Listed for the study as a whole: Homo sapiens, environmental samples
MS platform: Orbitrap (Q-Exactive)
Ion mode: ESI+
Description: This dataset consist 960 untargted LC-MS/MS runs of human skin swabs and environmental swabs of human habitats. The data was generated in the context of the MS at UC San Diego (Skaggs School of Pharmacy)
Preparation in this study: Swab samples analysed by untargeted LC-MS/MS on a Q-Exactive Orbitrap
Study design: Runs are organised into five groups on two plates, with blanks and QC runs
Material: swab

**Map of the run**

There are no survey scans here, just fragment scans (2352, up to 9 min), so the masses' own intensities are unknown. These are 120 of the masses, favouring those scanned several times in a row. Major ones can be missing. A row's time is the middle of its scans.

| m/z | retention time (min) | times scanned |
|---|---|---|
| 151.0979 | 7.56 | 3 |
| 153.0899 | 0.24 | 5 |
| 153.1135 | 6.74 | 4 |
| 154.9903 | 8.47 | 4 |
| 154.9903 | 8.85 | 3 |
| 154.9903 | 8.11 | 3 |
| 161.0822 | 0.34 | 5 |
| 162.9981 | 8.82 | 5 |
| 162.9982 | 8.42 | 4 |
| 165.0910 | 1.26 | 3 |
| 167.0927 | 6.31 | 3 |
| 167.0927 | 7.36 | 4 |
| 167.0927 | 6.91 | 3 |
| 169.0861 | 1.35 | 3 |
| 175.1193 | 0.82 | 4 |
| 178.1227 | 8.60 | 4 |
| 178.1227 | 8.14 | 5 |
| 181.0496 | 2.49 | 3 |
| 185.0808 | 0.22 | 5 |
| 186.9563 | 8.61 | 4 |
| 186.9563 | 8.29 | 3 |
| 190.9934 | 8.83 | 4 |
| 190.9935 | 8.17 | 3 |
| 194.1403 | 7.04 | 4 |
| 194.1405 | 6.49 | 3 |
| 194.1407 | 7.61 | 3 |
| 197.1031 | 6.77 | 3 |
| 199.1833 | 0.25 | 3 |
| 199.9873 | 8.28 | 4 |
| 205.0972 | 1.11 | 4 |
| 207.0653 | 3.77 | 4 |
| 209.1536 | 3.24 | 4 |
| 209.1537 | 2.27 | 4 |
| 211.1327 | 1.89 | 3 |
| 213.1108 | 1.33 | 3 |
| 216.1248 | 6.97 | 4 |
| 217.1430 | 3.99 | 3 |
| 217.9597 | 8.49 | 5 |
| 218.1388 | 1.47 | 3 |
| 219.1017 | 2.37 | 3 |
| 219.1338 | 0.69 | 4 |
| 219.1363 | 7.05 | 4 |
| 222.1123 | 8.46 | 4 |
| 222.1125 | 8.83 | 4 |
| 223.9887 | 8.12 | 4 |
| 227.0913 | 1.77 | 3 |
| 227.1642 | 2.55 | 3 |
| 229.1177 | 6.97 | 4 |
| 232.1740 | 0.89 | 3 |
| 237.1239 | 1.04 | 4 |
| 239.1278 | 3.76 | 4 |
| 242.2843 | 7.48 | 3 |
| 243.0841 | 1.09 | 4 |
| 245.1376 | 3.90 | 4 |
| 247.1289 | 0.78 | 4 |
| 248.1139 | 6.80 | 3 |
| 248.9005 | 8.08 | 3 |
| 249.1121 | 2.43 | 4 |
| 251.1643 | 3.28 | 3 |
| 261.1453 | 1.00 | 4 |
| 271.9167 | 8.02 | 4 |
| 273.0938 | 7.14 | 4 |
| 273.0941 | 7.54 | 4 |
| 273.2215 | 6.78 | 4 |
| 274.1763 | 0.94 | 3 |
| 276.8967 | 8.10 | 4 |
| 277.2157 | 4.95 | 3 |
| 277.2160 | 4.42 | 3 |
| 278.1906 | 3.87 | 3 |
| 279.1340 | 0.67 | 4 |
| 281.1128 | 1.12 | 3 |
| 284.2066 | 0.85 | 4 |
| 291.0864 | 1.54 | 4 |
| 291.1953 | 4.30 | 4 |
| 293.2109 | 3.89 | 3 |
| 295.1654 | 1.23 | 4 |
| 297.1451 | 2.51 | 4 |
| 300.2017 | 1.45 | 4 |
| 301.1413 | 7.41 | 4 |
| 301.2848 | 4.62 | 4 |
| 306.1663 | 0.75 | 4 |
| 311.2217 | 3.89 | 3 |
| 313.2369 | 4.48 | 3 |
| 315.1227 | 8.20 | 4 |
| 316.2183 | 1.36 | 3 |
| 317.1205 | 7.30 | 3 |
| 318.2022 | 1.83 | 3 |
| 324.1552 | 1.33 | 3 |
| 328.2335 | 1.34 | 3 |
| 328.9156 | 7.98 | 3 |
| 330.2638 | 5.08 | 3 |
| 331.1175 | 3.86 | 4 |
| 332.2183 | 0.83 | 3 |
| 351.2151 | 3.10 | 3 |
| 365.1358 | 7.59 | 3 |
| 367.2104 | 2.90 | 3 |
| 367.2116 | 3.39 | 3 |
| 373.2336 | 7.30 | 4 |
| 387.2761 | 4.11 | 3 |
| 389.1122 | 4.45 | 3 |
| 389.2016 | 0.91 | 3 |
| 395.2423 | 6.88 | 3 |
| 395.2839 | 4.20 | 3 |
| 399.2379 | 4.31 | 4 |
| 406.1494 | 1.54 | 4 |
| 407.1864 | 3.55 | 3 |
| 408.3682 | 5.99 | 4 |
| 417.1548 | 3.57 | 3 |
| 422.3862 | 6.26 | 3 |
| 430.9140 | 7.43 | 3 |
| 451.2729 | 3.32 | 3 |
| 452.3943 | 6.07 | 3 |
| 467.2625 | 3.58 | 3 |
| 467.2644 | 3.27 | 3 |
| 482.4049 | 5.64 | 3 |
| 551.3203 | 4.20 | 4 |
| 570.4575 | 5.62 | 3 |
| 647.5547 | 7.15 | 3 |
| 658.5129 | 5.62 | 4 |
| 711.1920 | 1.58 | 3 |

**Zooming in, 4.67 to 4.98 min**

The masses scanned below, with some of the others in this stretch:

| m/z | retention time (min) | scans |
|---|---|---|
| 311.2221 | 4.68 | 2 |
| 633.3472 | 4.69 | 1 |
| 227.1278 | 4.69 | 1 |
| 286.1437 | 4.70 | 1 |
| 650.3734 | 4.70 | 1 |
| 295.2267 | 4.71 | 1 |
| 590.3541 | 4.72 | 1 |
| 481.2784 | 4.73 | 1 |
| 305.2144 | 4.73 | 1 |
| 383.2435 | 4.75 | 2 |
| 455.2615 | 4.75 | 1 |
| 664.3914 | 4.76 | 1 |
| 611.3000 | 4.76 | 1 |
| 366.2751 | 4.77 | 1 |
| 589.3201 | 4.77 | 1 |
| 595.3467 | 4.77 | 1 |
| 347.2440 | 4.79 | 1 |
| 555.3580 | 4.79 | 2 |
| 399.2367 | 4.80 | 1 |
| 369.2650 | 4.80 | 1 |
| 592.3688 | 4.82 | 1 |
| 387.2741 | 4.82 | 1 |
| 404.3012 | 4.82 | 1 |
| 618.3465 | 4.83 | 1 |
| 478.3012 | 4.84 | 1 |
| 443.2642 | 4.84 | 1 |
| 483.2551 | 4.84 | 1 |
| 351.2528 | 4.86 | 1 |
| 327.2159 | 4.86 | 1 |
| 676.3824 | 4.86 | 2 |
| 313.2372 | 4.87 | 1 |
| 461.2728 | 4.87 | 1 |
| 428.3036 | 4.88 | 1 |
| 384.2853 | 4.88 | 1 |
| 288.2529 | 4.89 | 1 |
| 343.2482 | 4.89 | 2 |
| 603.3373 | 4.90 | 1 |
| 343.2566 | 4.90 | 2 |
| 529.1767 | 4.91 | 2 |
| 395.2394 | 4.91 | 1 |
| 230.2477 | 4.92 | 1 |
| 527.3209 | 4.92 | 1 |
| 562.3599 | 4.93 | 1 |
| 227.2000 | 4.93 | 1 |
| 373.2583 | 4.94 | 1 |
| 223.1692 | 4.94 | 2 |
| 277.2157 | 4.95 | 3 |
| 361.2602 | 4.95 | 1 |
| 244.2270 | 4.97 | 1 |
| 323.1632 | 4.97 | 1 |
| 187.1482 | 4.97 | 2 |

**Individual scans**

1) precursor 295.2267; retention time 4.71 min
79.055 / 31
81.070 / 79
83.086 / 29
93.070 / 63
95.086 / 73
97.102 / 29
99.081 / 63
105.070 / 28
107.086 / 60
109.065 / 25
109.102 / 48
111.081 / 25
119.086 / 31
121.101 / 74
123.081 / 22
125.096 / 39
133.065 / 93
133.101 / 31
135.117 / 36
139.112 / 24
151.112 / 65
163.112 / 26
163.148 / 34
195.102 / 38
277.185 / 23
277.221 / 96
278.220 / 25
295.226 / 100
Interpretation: Ion C18H31O3+, likely [M+H]+ of C18H30O3; structure open.
Peak assignments:
79.055: C6H7+
81.070: C6H9+
83.086: C6H11+
93.070: C7H9+
95.086: C7H11+
97.102: C7H13+
99.081: C6H11O+
105.070: C8H9+
107.086: C8H11+
109.065: C7H9O+
109.102: C8H13+
111.081: C7H11O+
119.086: C9H11+
121.101: C9H13+
123.081: C8H11O+
125.096: C8H13O+
133.065: C9H9O+
133.101: C10H13+
135.117: C10H15+
139.112: C9H15O+
151.112: C10H15O+
163.112: C11H15O+
163.148: C12H19+
195.102: C11H15O3+
295.226: C18H31O3+ (precursor)

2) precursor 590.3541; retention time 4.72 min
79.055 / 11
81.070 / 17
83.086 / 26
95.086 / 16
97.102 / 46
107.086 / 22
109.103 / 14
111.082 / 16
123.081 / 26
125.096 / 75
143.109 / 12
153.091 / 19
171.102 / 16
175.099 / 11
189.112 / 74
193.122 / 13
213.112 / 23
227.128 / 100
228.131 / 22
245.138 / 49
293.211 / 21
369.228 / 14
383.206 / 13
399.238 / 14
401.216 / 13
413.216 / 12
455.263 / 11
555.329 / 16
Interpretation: Best ion formula, uncertain: C29H52NO11+. This scan alone may not settle the call.
Peak assignments:
79.055: C6H7+
81.070: C6H9+
83.086: C6H11+
95.086: C7H11+
97.102: C7H13+
107.086: C8H11+
123.081: C8H11O+
125.096: C8H13O+
153.091: C9H13O2+
171.102: C9H15O3+
175.099: C11H13NO+•
189.112: C9H17O4+
193.122: C12H17O2+
213.112: C11H17O4+
227.128: C12H19O4+
245.138: C12H21O5+
293.211: C18H29O3+
369.228: C20H33O6+
383.206: C20H31O7+
399.238: C21H35O7+
401.216: C20H33O8+
413.216: C21H33O8+
455.263: C24H39O8+

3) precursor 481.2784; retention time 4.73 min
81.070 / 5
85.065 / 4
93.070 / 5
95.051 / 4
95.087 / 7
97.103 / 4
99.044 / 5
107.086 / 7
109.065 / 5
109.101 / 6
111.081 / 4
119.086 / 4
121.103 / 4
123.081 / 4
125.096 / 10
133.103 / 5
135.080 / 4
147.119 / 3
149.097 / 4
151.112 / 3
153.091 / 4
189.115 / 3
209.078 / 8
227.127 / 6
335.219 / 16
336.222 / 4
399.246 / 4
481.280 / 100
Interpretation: Precursor loses C6H10O4 to 335.219. Low-mass fragments fit 151.112 C10H15O+, 149.097 C10H13O+, 125.096 C8H13O+, 123.081 C8H11O+, 119.086 C9H11+, 111.081 C7H11O+, 109.101 C8H13+, 109.065 C7H9O+, 107.086 C8H11+, 99.044 C5H7O2+, 93.070 C7H9+, 85.065 C5H9O+, 81.070 C6H9+. Formula: undetermined. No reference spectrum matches.

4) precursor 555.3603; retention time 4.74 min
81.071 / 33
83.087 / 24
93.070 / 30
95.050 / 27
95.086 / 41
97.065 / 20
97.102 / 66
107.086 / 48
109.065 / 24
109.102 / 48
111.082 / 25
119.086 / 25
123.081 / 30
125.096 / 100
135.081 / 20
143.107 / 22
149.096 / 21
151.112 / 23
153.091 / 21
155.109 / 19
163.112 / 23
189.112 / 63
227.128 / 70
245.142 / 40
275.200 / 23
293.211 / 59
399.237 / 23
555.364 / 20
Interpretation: Low-mass fragments fit 163.112 C11H15O+, 135.081 C9H11O+, 125.096 C8H13O+, 123.081 C8H11O+, 119.086 C9H11+, 109.102 C8H13+, 109.065 C7H9O+, 107.086 C8H11+, 97.102 C7H13+, 97.065 C6H9O+, 95.086 C7H11+, 95.050 C6H7O+, 93.070 C7H9+. Formula: undetermined. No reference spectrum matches.

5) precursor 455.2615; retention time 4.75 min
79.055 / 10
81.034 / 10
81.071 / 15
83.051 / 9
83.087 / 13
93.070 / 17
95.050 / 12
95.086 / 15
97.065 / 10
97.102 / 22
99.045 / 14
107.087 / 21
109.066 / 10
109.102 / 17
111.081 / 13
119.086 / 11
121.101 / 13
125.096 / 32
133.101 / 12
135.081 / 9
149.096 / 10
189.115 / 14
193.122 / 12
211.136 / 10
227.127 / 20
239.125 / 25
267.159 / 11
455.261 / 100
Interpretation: Best ion formula, uncertain: C24H39O8+. This scan alone may not settle the call.
Peak assignments:
79.055: C6H7+
81.034: C5H5O+
93.070: C7H9+
95.050: C6H7O+
95.086: C7H11+
97.065: C6H9O+
97.102: C7H13+
99.045: C5H7O2+
109.102: C8H13+
111.081: C7H11O+
119.086: C9H11+
121.101: C9H13+
125.096: C8H13O+
133.101: C10H13+
135.081: C9H11O+
149.096: C10H13O+
193.122: C12H17O2+
227.127: C12H19O4+
267.159: C15H23O4+
455.261: C24H39O8+ (precursor)

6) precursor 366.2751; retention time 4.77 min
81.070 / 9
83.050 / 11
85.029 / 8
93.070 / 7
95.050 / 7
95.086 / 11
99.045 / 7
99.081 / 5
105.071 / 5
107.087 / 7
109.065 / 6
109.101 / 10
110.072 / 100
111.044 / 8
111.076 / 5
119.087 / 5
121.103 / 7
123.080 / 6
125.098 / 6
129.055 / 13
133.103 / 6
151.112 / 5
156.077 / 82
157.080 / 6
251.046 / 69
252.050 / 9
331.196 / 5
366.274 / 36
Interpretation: Best ion formula, uncertain: C20H36N3O3+.
Peak assignments:
81.070: C6H9+
83.050: C5H7O+
85.029: C4H5O2+
93.070: C7H9+
95.050: C6H7O+
95.086: C7H11+
99.045: C5H7O2+
99.081: C6H11O+
109.065: C7H9O+
109.101: C8H13+
110.072: C5H8N3+
111.044: C6H7O2+
123.080: C8H11O+
129.055: C6H9O3+
151.112: C10H15O+
156.077: C6H10N3O2+
366.274: C20H36N3O3+ (precursor)

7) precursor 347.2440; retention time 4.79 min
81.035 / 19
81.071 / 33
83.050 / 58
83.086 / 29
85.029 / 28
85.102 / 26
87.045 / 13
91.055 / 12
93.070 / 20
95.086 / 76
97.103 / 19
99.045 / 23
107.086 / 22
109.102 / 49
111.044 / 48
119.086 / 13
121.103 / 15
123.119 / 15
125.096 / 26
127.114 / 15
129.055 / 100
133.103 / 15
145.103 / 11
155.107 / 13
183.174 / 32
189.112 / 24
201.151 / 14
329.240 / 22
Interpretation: Best ion formula, uncertain: C18H35O6+. This ion alone may not settle the call.
Peak assignments:
83.050: C5H7O+
83.086: C6H11+
85.029: C4H5O2+
85.102: C6H13+
91.055: C7H7+
93.070: C7H9+
95.086: C7H11+
99.045: C5H7O2+
107.086: C8H11+
109.102: C8H13+
111.044: C6H7O2+
119.086: C9H11+
125.096: C8H13O+
129.055: C6H9O3+
155.107: C9H15O2+
183.174: C12H23O+
189.112: C9H17O4+

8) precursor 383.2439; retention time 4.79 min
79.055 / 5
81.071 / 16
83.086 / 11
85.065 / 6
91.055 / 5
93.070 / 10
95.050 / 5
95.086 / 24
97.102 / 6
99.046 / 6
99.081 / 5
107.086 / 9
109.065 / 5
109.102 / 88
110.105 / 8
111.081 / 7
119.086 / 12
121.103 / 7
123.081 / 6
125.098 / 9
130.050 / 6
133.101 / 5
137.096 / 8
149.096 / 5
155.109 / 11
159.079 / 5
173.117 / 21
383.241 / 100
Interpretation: Best ion formula, uncertain: C21H35O6+.
Peak assignments:
79.055: C6H7+
81.071: C6H9+
83.086: C6H11+
85.065: C5H9O+
91.055: C7H7+
93.070: C7H9+
95.050: C6H7O+
95.086: C7H11+
97.102: C7H13+
99.081: C6H11O+
107.086: C8H11+
109.065: C7H9O+
109.102: C8H13+
111.081: C7H11O+
119.086: C9H11+
123.081: C8H11O+
133.101: C10H13+
137.096: C9H13O+
149.096: C10H13O+
173.117: C9H17O3+
383.241: C21H35O6+ (precursor)

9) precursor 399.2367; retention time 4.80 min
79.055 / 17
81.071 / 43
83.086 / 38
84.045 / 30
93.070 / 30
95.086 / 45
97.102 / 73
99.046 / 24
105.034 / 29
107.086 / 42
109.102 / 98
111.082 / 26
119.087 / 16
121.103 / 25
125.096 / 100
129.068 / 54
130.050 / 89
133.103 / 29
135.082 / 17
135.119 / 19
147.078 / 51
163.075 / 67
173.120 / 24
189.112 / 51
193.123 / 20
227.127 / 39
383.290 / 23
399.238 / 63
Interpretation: Best ion formula, uncertain: C21H35O7+. Possibly formed in the source.
Peak assignments:
79.055: C6H7+
81.071: C6H9+
83.086: C6H11+
93.070: C7H9+
95.086: C7H11+
97.102: C7H13+
105.034: C7H5O+
107.086: C8H11+
109.102: C8H13+
125.096: C8H13O+
163.075: C10H11O2+
189.112: C9H17O4+
193.123: C12H17O2+
227.127: C12H19O4+
399.238: C21H35O7+ (precursor)

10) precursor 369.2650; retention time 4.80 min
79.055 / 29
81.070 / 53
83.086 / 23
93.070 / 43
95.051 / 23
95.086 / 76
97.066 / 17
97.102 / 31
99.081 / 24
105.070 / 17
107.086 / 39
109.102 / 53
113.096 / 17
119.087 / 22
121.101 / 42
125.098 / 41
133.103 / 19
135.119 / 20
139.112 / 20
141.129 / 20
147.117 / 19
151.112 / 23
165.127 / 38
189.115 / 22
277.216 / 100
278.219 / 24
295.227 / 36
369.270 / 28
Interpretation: Low-mass fragments fit 151.112 C10H15O+, 147.117 C11H15+, 139.112 C9H15O+, 121.101 C9H13+, 113.096 C7H13O+, 109.102 C8H13+, 107.086 C8H11+, 105.070 C8H9+, 99.081 C6H11O+, 97.102 C7H13+, 95.086 C7H11+, 93.070 C7H9+, 83.086 C6H11+, 81.070 C6H9+, 79.055 C6H7+. Tentative formulas, best first: C22H33N4O+ 0.23. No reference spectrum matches.

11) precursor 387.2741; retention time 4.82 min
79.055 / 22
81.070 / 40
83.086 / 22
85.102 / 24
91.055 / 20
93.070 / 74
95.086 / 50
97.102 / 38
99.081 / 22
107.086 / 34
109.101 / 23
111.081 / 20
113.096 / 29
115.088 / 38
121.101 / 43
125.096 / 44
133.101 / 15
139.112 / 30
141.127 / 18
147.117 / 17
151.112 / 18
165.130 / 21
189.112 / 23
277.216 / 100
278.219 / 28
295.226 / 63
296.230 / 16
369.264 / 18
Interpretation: Composition C21H39O6+; not identified further.
Peak assignments:
79.055: C6H7+
81.070: C6H9+
83.086: C6H11+
85.102: C6H13+
91.055: C7H7+
93.070: C7H9+
95.086: C7H11+
97.102: C7H13+
99.081: C6H11O+
107.086: C8H11+
109.101: C8H13+
111.081: C7H11O+
113.096: C7H13O+
121.101: C9H13+
125.096: C8H13O+
133.101: C10H13+
139.112: C9H15O+
141.127: C9H17O+
147.117: C11H15+
151.112: C10H15O+
189.112: C9H17O4+
277.216: C18H29O2+
295.226: C18H31O3+ (C3H8O3 lost)
369.264: C21H37O5+ (H2O lost)

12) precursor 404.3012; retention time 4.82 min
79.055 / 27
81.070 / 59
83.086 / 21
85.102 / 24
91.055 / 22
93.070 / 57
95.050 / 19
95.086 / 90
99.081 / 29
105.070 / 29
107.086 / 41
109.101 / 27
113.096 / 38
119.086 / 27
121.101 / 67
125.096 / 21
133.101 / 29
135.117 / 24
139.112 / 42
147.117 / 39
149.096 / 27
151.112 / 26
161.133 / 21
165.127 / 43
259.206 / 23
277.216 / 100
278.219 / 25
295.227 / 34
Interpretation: Tentatively the lipid MG 18:2;O2 (C21H38O6, [M+NH4]+).
Peak assignments:
79.055: C6H7+
81.070: C6H9+
83.086: C6H11+
85.102: C6H13+
91.055: C7H7+
93.070: C7H9+
95.050: C6H7O+
95.086: C7H11+
99.081: C6H11O+
105.070: C8H9+
107.086: C8H11+
109.101: C8H13+
113.096: C7H13O+
119.086: C9H11+
121.101: C9H13+
125.096: C8H13O+
133.101: C10H13+
135.117: C10H15+
139.112: C9H15O+
147.117: C11H15+
149.096: C10H13O+
151.112: C10H15O+
161.133: C12H17+
165.127: C11H17O+
259.206: C18H27O+
277.216: C18H29O2+
295.227: C18H31O3+

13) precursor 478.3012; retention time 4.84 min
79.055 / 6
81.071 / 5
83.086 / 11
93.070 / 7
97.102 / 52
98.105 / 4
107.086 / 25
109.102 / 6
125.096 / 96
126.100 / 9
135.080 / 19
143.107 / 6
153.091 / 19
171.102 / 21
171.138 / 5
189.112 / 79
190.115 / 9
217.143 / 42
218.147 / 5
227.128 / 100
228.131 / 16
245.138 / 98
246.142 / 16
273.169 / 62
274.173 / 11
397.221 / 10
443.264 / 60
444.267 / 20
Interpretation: Ion C23H44NO9+, likely [M+NH4]+ of C23H40O9; structure open.
Peak assignments:
79.055: C6H7+
81.071: C6H9+
83.086: C6H11+
93.070: C7H9+
97.102: C7H13+
107.086: C8H11+
109.102: C8H13+
125.096: C8H13O+
135.080: C9H11O+
143.107: C8H15O2+
153.091: C9H13O2+
171.102: C9H15O3+
171.138: C10H19O2+
189.112: C9H17O4+
217.143: C11H21O4+
227.128: C12H19O4+
245.138: C12H21O5+
273.169: C14H25O5+
397.221: C21H33O7+
443.264: C23H39O8+ (H2O + NH3 lost)
Candidates for C23H40O9 [M+NH4]+, with the chance of each:
CCOC(=O)CCCCCCCC(=O)OCC(O)COC(=O)CCCCCCCC(=O)O (in silico) 0.08
CCOC(=O)CCCCCCCC(=O)OCC(CO)OC(=O)CCCCCCCC(=O)O (in silico) 0.06
CCOC(=O)CCCCCCCC(=O)OC(CO)COC(=O)CCCCCCCC(=O)O (in silico) 0.03
something else 0.83

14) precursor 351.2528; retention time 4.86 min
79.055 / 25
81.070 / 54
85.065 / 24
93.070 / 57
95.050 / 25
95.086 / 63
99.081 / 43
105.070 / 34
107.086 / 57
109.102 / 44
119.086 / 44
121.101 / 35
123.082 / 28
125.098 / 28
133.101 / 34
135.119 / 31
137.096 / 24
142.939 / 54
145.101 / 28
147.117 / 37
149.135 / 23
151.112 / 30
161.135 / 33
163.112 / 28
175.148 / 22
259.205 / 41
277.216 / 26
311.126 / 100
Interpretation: Comes out with scan 12, and together they fit one molecule, C21H38O6, as [M+NH4]+ there and [M+H-2H2O]+ here. From this scan alone: Low-mass fragments fit 151.112 C10H15O+, 147.117 C11H15+, 145.101 C11H13+, 133.101 C10H13+, 121.101 C9H13+, 119.086 C9H11+, 109.102 C8H13+, 107.086 C8H11+, 105.070 C8H9+, 99.081 C6H11O+, 95.086 C7H11+, 95.050 C6H7O+, 93.070 C7H9+, 85.065 C5H9O+, 81.070 C6H9+, 79.055 C6H7+. Formula: undetermined. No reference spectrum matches.

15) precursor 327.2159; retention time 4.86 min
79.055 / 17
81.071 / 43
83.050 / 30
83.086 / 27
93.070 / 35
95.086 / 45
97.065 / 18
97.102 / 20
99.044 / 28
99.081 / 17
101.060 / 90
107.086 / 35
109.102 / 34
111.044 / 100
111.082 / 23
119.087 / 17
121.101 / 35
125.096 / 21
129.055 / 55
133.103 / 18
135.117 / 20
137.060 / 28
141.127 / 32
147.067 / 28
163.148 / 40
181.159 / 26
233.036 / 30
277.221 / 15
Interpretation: Best ion formula, uncertain: C18H31O5+.
Peak assignments:
79.055: C6H7+
81.071: C6H9+
83.050: C5H7O+
83.086: C6H11+
93.070: C7H9+
95.086: C7H11+
97.065: C6H9O+
97.102: C7H13+
99.044: C5H7O2+
99.081: C6H11O+
101.060: C5H9O2+
107.086: C8H11+
109.102: C8H13+
111.044: C6H7O2+
121.101: C9H13+
125.096: C8H13O+
129.055: C6H9O3+
135.117: C10H15+
137.060: C8H9O2+
141.127: C9H17O+
163.148: C12H19+
181.159: C12H21O+

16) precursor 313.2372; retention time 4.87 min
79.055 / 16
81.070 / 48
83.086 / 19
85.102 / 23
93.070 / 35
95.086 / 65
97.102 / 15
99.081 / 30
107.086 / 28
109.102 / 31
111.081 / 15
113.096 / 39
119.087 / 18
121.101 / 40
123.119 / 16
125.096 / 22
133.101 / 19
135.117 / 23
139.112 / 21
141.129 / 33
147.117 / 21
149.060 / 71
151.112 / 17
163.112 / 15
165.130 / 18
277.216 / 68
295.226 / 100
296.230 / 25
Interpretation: Ion C18H33O4+, likely [M+H]+ of C18H32O4; structure open.
Peak assignments:
79.055: C6H7+
81.070: C6H9+
83.086: C6H11+
85.102: C6H13+
93.070: C7H9+
95.086: C7H11+
97.102: C7H13+
99.081: C6H11O+
107.086: C8H11+
109.102: C8H13+
111.081: C7H11O+
113.096: C7H13O+
121.101: C9H13+
125.096: C8H13O+
133.101: C10H13+
135.117: C10H15+
139.112: C9H15O+
147.117: C11H15+
149.060: C9H9O2+
151.112: C10H15O+
163.112: C11H15O+
277.216: C18H29O2+ (2 H2O lost)
295.226: C18H31O3+ (H2O lost)

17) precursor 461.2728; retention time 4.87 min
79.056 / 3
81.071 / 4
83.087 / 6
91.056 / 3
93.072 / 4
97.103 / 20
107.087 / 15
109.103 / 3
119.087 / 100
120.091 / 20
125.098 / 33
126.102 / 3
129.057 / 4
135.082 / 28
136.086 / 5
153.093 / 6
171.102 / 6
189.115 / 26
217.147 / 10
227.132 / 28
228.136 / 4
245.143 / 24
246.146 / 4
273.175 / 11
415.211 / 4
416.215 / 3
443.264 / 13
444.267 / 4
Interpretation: Precursor loses H2O to 443.264. Low-mass fragments fit 171.102 C9H15O3+. Formula: undetermined. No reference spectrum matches.

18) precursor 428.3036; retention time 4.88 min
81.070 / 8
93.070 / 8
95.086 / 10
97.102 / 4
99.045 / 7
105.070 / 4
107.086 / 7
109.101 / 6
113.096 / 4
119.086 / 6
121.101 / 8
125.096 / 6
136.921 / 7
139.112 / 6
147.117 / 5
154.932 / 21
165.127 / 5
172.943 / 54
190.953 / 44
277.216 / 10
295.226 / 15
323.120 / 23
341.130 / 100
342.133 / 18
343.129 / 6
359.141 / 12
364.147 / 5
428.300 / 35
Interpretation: Low-mass fragments fit 121.101 C9H13+, 119.086 C9H11+, 109.101 C8H13+, 107.086 C8H11+, 99.045 C5H7O2+, 95.086 C7H11+, 93.070 C7H9+, 81.070 C6H9+. Formula: undetermined. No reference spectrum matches.

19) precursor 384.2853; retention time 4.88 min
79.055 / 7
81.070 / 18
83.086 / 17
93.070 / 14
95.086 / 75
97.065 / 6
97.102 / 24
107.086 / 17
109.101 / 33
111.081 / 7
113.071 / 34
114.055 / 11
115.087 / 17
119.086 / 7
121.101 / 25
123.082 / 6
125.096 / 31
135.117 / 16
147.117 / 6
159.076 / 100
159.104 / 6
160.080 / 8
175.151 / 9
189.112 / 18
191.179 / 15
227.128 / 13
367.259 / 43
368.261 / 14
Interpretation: Level 3: C20H37N3O4 | [M+H]+ | FA 14:1 amide of citrulline or isomer.
Peak assignments:
79.055: C6H7+
81.070: C6H9+
83.086: C6H11+
93.070: C7H9+
95.086: C7H11+
97.065: C6H9O+
97.102: C7H13+
107.086: C8H11+
109.101: C8H13+
111.081: C7H11O+
113.071: C5H9N2O+
114.055: C5H8NO2+
115.087: C5H11N2O+
121.101: C9H13+
125.096: C8H13O+
135.117: C10H15+
159.076: C6H11N2O3+
191.179: C14H23+
367.259: C20H35N2O4+ (NH3 lost)

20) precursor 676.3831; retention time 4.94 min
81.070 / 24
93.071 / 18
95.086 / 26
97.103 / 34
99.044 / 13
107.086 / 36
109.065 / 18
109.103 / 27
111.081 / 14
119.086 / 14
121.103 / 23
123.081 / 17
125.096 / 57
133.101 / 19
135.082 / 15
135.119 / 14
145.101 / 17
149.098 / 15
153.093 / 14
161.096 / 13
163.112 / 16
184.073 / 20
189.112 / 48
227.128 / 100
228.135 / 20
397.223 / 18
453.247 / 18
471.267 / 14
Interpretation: Low-mass fragments fit 145.101 C11H13+, 133.101 C10H13+, 125.096 C8H13O+, 123.081 C8H11O+, 119.086 C9H11+, 111.081 C7H11O+, 109.065 C7H9O+, 107.086 C8H11+, 99.044 C5H7O2+, 95.086 C7H11+, 81.070 C6H9+. Formula: undetermined. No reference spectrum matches.

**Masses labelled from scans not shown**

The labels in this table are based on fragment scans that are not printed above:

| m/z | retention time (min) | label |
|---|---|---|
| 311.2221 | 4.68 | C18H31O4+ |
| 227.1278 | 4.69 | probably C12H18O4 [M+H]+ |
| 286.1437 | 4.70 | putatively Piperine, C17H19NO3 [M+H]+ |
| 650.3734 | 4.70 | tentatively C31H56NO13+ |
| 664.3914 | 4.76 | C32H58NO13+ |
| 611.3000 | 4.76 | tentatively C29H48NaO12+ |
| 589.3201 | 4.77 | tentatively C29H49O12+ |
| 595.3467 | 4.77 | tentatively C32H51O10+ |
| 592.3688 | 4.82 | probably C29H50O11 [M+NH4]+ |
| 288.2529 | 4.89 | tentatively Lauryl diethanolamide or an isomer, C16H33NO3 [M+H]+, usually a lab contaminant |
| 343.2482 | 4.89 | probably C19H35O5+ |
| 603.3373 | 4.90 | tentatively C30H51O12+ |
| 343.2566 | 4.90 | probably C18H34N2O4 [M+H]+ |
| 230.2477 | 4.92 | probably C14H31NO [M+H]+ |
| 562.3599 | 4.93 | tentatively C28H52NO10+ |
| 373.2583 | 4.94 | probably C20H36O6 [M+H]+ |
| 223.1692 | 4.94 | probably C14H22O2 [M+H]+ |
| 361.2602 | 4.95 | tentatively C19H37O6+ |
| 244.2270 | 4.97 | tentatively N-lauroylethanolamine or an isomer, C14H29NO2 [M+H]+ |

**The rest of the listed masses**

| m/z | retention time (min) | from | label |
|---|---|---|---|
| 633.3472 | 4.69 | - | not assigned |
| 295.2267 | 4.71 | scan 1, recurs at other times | probably C18H30O3 [M+H]+ (perhaps background, or a peak's tail) |
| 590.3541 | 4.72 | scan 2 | tentatively C29H52NO11+ |
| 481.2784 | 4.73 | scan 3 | not assigned |
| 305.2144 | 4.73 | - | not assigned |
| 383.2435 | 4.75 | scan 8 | tentatively C21H35O6+ |
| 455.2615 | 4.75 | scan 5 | tentatively C24H39O8+ |
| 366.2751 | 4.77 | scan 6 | tentatively C20H36N3O3+ |
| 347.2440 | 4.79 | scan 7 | tentatively C18H35O6+ |
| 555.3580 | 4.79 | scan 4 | not assigned |
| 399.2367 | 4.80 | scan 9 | tentatively C21H35O7+ |
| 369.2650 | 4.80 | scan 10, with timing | probably [M+H-H2O]+ of the molecule that gives 404.3012 (tentatively MG 18:2;O2) |
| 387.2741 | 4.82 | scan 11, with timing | probably [M+H]+ of the molecule that gives 404.3012 (tentatively MG 18:2;O2) |
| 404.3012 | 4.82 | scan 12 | tentatively MG 18:2;O2, C21H38O6 [M+NH4]+ |
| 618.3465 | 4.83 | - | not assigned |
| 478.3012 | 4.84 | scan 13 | probably C23H40O9 [M+NH4]+ |
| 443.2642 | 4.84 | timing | probably [M+H-H2O]+ of the molecule that gives 478.3012 (C23H40O9) |
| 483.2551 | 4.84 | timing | probably [M+Na]+ of the molecule that gives 478.3012 (C23H40O9) |
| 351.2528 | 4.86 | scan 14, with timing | probably [M+H-2H2O]+ of the molecule that gives 404.3012 (tentatively MG 18:2;O2) |
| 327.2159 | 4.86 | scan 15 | tentatively C18H31O5+ |
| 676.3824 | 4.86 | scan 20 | not assigned |
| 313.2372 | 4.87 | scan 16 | probably C18H32O4 [M+H]+ |
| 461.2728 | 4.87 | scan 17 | not assigned |
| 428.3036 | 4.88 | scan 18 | not assigned |
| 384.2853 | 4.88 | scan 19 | tentatively FA 14:1 amide of citrulline or an isomer, C20H37N3O4 [M+H]+ |
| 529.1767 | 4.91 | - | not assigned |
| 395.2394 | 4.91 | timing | probably [M+Na]+ of the molecule that gives 373.2583 (C20H36O6) |
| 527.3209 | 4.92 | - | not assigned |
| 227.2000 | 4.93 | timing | probably [M+H-NH3]+ of the molecule that gives 244.2270 (tentatively N-lauroylethanolamine or an isomer) |
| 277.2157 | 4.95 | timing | probably [M+H-2H2O]+ of the molecule that gives 313.2372 (C18H32O4) |
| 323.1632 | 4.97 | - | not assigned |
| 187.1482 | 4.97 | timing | probably [M+H-2H2O]+ of the molecule that gives 223.1692 (C14H22O2) |

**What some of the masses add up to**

- At 4.82 min, 4 masses probably come from one molecule, tentatively MG 18:2;O2 (C21H38O6): 404.3012 [M+NH4]+, 387.2741 [M+H]+, 369.2650 [M+H-H2O]+ and 351.2528 [M+H-2H2O]+.
- At 4.84 min, 3 masses probably come from one molecule, C23H40O9: 478.3012 [M+NH4]+, 483.2551 [M+Na]+ and 443.2642 [M+H-H2O]+.
- At 4.87 min, 2 masses probably come from one molecule, C18H32O4: 313.2372 [M+H]+ and 277.2157 [M+H-2H2O]+.
- At 4.94 min, 2 masses probably come from one molecule, C20H36O6: 373.2583 [M+H]+ and 395.2394 [M+Na]+.
- At 4.94 min, 2 masses probably come from one molecule, C14H22O2: 223.1692 [M+H]+ and 187.1482 [M+H-2H2O]+.
- At 4.97 min, 2 masses probably come from one molecule, tentatively N-lauroylethanolamine or an isomer (C14H29NO2): 244.2270 [M+H]+ and 227.2000 [M+H-NH3]+.